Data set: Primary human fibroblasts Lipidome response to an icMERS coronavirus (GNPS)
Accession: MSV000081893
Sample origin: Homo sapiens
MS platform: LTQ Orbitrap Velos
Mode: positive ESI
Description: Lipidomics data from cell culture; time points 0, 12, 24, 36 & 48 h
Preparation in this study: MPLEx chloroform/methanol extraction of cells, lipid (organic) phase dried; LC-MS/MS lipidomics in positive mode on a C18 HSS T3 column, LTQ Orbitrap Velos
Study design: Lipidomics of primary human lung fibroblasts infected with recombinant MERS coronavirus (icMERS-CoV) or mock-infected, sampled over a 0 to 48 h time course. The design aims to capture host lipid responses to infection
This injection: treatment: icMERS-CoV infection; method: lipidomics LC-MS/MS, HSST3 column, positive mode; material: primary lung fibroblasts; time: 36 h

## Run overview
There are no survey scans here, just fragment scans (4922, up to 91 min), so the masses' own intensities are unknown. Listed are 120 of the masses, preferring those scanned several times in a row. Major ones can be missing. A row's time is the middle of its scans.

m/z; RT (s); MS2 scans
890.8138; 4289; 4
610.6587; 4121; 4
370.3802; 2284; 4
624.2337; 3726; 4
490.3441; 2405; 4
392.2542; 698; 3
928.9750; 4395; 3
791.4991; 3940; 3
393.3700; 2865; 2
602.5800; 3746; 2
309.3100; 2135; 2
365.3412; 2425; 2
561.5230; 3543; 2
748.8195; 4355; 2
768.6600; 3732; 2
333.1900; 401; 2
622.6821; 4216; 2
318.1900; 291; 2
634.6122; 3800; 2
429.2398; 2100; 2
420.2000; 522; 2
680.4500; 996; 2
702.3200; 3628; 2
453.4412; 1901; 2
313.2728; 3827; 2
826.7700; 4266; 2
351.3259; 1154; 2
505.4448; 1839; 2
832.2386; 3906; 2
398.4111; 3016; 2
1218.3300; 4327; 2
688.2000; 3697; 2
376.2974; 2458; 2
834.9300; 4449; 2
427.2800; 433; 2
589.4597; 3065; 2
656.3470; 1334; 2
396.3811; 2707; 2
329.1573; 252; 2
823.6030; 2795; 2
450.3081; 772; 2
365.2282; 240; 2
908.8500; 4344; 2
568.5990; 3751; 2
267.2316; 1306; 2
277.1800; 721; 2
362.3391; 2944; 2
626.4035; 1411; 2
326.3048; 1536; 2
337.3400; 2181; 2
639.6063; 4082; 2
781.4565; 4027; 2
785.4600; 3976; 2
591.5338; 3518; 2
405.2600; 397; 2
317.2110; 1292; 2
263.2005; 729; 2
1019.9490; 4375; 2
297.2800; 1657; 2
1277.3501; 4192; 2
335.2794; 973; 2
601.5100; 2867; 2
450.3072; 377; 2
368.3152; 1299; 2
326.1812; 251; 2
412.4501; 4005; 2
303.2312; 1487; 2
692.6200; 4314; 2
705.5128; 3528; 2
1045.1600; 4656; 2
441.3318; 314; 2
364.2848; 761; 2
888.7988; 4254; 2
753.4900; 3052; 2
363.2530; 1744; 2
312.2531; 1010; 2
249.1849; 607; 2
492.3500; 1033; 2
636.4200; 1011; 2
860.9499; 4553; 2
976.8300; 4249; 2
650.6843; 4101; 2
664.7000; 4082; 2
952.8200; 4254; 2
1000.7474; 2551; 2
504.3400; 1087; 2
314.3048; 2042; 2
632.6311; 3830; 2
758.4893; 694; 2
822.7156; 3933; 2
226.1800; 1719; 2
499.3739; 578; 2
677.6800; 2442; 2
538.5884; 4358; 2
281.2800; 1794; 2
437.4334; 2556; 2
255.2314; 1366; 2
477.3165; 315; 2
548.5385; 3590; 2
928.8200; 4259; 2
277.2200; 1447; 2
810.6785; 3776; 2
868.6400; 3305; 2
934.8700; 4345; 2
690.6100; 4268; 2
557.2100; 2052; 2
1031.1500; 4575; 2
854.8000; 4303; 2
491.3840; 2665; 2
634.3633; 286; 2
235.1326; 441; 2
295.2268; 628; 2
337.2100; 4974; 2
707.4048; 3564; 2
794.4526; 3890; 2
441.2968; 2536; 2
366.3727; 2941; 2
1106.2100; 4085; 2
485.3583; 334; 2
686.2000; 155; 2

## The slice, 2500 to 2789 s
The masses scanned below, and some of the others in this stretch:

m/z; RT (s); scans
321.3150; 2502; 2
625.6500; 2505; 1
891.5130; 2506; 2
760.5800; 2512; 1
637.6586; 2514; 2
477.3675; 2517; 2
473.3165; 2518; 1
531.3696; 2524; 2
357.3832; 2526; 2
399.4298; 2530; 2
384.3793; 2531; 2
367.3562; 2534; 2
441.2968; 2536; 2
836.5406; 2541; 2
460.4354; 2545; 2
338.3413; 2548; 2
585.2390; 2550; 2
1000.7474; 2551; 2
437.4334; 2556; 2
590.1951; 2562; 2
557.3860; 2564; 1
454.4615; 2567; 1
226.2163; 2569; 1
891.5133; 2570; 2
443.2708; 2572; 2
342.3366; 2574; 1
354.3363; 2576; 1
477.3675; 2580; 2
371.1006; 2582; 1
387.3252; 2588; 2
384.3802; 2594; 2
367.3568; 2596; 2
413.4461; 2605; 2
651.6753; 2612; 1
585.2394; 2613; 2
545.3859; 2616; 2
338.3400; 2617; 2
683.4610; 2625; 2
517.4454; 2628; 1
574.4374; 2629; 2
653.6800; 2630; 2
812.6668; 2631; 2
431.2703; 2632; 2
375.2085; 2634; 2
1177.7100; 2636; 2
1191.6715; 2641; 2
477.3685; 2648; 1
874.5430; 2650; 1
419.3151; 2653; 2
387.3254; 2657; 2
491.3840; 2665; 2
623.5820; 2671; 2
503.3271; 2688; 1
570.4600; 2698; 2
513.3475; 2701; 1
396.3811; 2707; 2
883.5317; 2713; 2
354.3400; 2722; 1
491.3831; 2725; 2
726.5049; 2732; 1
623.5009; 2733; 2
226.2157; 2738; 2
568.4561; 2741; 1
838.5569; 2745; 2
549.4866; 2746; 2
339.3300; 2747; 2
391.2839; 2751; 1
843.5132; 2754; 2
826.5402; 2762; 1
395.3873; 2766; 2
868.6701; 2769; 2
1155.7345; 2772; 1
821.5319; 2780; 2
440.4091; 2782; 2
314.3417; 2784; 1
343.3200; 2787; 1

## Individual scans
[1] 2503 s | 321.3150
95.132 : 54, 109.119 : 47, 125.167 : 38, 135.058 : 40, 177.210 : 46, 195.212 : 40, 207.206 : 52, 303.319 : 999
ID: The ion is C22H41O+. A better scan would help confirm this. Some main peaks are unassigned, so the spectrum may be mixed.

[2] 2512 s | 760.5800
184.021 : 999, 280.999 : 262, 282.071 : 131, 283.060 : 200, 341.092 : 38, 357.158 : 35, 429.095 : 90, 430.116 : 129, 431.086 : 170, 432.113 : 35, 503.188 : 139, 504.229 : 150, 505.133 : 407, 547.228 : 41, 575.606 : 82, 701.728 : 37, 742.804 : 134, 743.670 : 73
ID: Tentative composition C42H83NO8P+. A better scan would help confirm this.

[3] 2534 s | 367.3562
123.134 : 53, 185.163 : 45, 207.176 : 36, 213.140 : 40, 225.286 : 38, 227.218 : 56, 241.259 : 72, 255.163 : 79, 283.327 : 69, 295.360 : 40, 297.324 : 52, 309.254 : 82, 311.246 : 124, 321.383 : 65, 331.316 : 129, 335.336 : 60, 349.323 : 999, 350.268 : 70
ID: The ion is C24H47O2+. A better scan would help confirm this. Some main peaks are unassigned, so the spectrum may be mixed.

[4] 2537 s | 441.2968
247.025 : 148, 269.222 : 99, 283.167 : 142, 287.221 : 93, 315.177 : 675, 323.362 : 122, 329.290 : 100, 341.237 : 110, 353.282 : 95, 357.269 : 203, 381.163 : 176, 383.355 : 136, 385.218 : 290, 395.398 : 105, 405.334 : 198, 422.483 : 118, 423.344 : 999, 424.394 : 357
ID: The ion is C26H42NaO4+. A better scan would help confirm this.

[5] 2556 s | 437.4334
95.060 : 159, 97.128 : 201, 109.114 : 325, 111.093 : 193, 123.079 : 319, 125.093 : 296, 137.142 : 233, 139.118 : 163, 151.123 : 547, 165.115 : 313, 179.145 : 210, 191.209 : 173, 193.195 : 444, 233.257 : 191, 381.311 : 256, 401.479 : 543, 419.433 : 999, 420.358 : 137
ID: The ion is C29H57O2+. A better scan would help confirm this. Some main peaks are unassigned, so the spectrum may be mixed.

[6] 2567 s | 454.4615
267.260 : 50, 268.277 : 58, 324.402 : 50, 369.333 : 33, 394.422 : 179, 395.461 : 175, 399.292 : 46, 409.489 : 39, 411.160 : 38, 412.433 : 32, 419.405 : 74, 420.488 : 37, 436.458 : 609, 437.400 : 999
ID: Tentative composition C29H60NO2+. A better scan would help confirm this.

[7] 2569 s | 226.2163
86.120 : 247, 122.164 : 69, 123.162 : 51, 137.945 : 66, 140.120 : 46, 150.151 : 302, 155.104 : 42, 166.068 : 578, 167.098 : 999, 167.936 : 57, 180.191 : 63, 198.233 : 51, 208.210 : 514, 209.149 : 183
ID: Tentative composition C14H28NO+. Some main peaks are unassigned, so the spectrum may be mixed.

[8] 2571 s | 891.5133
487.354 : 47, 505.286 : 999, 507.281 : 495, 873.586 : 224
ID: Likely formula C50H77O10P ([M+Na]+, ion C50H77NaO10P+). A better scan would help confirm this. Confidence 0.74.

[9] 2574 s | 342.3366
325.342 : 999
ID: Tentative composition C21H44NO2+. Some main peaks are unassigned, so the spectrum may be mixed.

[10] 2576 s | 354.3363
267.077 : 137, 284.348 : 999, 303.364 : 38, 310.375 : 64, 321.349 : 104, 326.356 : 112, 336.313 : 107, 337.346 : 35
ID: Tentative composition C22H44NO2+. A better scan would help confirm this. Some main peaks are unassigned, so the spectrum may be mixed.

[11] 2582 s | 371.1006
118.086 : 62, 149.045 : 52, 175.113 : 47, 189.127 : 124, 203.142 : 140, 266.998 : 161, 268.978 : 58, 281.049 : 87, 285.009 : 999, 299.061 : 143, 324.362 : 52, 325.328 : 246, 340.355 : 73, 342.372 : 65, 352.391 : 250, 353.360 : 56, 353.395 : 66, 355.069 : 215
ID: Likely siloxane background ion. A better scan would help confirm this. Confidence 0.93.

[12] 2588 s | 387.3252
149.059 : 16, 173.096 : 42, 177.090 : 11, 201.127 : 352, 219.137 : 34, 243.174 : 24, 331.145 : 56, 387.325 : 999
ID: Tentative composition C26H43O2+. Confidence 0.64.

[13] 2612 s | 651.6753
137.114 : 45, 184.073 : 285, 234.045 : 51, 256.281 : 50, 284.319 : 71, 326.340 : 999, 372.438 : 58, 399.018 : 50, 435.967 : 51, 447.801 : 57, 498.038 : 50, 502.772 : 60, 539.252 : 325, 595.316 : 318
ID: Tentative composition C42H87N2O2+. Confidence 0.70.

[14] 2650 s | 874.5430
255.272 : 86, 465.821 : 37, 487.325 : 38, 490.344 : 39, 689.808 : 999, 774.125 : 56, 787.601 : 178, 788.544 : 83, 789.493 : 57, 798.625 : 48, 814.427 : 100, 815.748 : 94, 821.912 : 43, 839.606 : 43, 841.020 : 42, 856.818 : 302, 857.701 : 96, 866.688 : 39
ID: Tentative composition C43H82NNaO13P+. This ion alone may not settle the call. Some main peaks are unassigned, so the spectrum may be mixed.

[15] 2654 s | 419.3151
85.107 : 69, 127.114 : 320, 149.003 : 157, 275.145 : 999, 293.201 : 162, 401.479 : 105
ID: The ion is C26H43O4+. A better scan would help confirm this. Some main peaks are unassigned, so the spectrum may be mixed.

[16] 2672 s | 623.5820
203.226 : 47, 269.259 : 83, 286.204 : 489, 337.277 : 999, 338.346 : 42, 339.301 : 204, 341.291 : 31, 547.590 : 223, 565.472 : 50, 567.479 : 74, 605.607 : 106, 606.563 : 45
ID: Formula candidates: C42H75N2O+ 0.08.

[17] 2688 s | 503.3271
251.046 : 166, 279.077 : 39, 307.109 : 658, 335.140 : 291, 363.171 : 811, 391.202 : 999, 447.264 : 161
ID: Losses from the precursor: C4H8 to 447.264. Tentatively bis(2,4-ditert-butylphenyl) ethyl phosphate, CCOP(=O)(Oc1ccc(C(C)(C)C)cc1C(C)(C)C)Oc1ccc(C(C)(C)C)cc1C(C)(C)C or a related isomer (C30H47O4P, [M+H]+). Confidence 0.51.
Candidates for C30H47O4P [M+H]+, with the chance of each: bis(2,4-ditert-butylphenyl) ethyl phosphate, CCOP(=O)(Oc1ccc(C(C)(C)C)cc1C(C)(C)C)Oc1ccc(C(C)(C)C)cc1C(C)(C)C, p=38%; not listed, p=62%

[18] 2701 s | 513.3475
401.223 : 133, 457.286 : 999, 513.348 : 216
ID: Losses from the precursor: C4H8 to 457.286. Tentative composition C32H50O3P+. Confidence 0.72.
Candidates for C32H49O3P [M+H]+, with the chance of each: CC(C)COp1oc2c(C(C)(C)C)cc(C(C)(C)C)cc2c2cc(C(C)(C)C)cc(C(C)(C)C)c2o1, p=12%; CCCCOp1oc2c(C(C)(C)C)cc(C(C)(C)C)cc2c2cc(C(C)(C)C)cc(C(C)(C)C)c2o1 (in silico), p=8%; CC(C)COp1oc2c(CC(C)C)cc(CC(C)C)cc2c2cc(CC(C)C)cc(CC(C)C)c2o1, p=4%; not listed, p=76%

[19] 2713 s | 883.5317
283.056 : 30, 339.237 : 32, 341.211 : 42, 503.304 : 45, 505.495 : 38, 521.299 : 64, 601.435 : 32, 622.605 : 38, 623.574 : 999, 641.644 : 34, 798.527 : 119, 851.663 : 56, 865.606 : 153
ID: Probably PI 38:6, C47H79O13P, as [M+H]+. A better scan would help confirm this. Confidence 0.88.

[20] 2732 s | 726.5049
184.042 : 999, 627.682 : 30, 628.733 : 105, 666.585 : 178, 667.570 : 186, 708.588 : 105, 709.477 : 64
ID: Formula candidates: C40H73NO8P+ 0.25.

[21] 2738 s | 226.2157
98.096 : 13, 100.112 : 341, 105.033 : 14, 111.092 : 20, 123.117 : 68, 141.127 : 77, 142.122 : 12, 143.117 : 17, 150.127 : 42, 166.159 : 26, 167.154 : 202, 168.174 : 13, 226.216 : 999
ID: Tentative composition C14H28NO+. A better scan would help confirm this. Confidence 0.66.

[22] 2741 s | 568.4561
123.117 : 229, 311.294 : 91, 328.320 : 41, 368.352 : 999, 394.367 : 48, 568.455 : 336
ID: Likely formula C33H61NO6 ([M+H]+, ion C33H62NO6+). Confidence 0.82.
Candidates for C33H61NO6 [M+H]+, with the chance of each: CCCCCCCCCCCCCCCCCC(=O)OCCN1C(C)(C)CC(OC(=O)CCC(=O)O)CC1(C)C (in silico), p=21%; not listed, p=79%

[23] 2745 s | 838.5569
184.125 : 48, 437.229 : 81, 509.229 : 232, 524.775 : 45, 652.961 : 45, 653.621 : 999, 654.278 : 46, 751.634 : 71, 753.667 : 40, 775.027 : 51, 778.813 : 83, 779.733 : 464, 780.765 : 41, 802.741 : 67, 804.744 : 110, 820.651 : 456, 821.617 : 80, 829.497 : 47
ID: Tentative composition C46H81NO10P+. Confidence 0.53.

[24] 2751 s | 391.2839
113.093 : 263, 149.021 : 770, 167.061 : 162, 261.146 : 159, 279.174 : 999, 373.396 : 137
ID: Likely formula C24H38O4 ([M+H]+, ion C24H39O4+). Some main peaks are unassigned, so the spectrum may be mixed.

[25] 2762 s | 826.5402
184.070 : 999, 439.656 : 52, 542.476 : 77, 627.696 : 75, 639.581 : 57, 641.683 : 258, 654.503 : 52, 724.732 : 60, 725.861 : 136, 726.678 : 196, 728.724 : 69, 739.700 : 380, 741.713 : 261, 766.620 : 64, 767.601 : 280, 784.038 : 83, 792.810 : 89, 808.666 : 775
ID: Tentative composition C48H77NO8P+. Some main peaks are unassigned, so the spectrum may be mixed.

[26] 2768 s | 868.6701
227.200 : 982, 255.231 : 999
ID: Likely formula C46H90O13 ([M+NH4]+, ion C46H94NO13+). Confidence 0.93.
Candidates for C46H90O13 [M+NH4]+, with the chance of each: CCCCCCCCCCCCCC(=O)OCCOCCOCCOCCOCCOCCOCCOCCOCCOCCOC(=O)CCCCCCCCCCC (in silico), p=22%; not listed, p=78%

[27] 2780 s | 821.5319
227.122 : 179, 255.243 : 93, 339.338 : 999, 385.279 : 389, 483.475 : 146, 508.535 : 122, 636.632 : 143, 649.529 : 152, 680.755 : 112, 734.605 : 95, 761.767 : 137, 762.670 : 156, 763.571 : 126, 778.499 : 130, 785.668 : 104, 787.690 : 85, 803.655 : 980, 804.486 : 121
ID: The ion is C46H78O10P+. A better scan would help confirm this. Some main peaks are unassigned, so the spectrum may be mixed.

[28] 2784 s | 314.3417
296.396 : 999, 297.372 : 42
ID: Tentative composition C20H44NO+. A better scan would help confirm this.

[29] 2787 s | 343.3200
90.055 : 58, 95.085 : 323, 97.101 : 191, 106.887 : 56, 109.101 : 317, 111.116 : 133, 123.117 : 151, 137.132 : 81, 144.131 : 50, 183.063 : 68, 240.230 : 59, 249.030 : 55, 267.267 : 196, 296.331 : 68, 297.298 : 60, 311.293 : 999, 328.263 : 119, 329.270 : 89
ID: Likely formula C21H42O3 ([M+H]+, ion C21H43O3+). Confidence 0.97.

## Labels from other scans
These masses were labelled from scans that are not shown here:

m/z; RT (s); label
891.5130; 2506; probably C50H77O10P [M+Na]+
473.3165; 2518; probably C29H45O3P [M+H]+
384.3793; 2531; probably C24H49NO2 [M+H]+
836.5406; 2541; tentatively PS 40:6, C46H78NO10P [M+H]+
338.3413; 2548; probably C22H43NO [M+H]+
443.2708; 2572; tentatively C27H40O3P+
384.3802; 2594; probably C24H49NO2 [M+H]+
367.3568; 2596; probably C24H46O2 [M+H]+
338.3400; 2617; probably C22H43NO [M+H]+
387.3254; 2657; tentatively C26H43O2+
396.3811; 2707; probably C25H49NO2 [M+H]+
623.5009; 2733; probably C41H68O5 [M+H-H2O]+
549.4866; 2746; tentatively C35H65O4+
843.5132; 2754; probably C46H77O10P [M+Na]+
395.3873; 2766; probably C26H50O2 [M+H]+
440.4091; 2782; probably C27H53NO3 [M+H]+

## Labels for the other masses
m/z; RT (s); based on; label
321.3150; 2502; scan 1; probably C22H41O+ (the spectrum may be mixed)
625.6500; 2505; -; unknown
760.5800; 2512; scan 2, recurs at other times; tentatively C42H83NO8P+ (perhaps background, or a peak's tail)
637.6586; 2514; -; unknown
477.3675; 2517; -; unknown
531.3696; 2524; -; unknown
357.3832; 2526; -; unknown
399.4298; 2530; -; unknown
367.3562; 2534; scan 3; probably C24H47O2+ (the spectrum may be mixed)
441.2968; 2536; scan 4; probably C26H42NaO4+
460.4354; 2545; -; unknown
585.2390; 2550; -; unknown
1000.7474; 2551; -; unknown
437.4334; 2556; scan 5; probably C29H57O2+ (the spectrum may be mixed)
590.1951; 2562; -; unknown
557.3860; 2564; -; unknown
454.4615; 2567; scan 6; tentatively C29H60NO2+
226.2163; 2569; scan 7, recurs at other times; tentatively C14H28NO+ (the spectrum may be mixed) (perhaps background, or a peak's tail)
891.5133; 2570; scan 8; probably C50H77O10P [M+Na]+
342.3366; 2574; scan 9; tentatively C21H44NO2+ (the spectrum may be mixed)
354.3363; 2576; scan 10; tentatively C22H44NO2+ (the spectrum may be mixed)
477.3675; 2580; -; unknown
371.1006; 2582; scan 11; probably a siloxane background ion
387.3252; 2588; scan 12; tentatively C26H43O2+
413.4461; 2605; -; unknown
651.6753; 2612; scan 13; tentatively C42H87N2O2+
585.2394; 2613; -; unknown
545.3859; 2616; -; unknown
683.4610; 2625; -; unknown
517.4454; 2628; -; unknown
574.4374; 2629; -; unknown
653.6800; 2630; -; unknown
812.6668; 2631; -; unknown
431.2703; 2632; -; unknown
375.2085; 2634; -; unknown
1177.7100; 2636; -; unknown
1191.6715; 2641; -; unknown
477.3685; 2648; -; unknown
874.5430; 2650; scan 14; tentatively C43H82NNaO13P+ (the spectrum may be mixed)
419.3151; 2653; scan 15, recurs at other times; probably C26H43O4+ (the spectrum may be mixed) (perhaps background, or a peak's tail)
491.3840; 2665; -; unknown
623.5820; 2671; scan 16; unknown
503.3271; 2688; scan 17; tentatively bis(2,4-ditert-butylphenyl) ethyl phosphate or an isomer, C30H47O4P [M+H]+, usually a lab contaminant
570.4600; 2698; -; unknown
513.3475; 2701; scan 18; tentatively C32H50O3P+
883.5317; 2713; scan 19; likely PI 38:6, C47H79O13P [M+H]+
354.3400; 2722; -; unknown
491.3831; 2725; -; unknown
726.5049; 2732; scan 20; unknown
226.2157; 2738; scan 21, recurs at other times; tentatively C14H28NO+ (perhaps background, or a peak's tail)
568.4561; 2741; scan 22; probably C33H61NO6 [M+H]+
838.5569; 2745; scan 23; tentatively C46H81NO10P+
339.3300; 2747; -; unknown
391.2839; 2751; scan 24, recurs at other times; probably C24H38O4 [M+H]+ (the spectrum may be mixed) (perhaps background, or a peak's tail)
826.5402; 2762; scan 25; tentatively C48H77NO8P+ (the spectrum may be mixed)
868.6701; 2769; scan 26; probably C46H90O13 [M+NH4]+
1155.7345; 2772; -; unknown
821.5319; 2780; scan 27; probably C46H78O10P+ (the spectrum may be mixed)
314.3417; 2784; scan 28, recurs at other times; tentatively C20H44NO+ (perhaps background, or a peak's tail)
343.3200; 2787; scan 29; probably C21H42O3 [M+H]+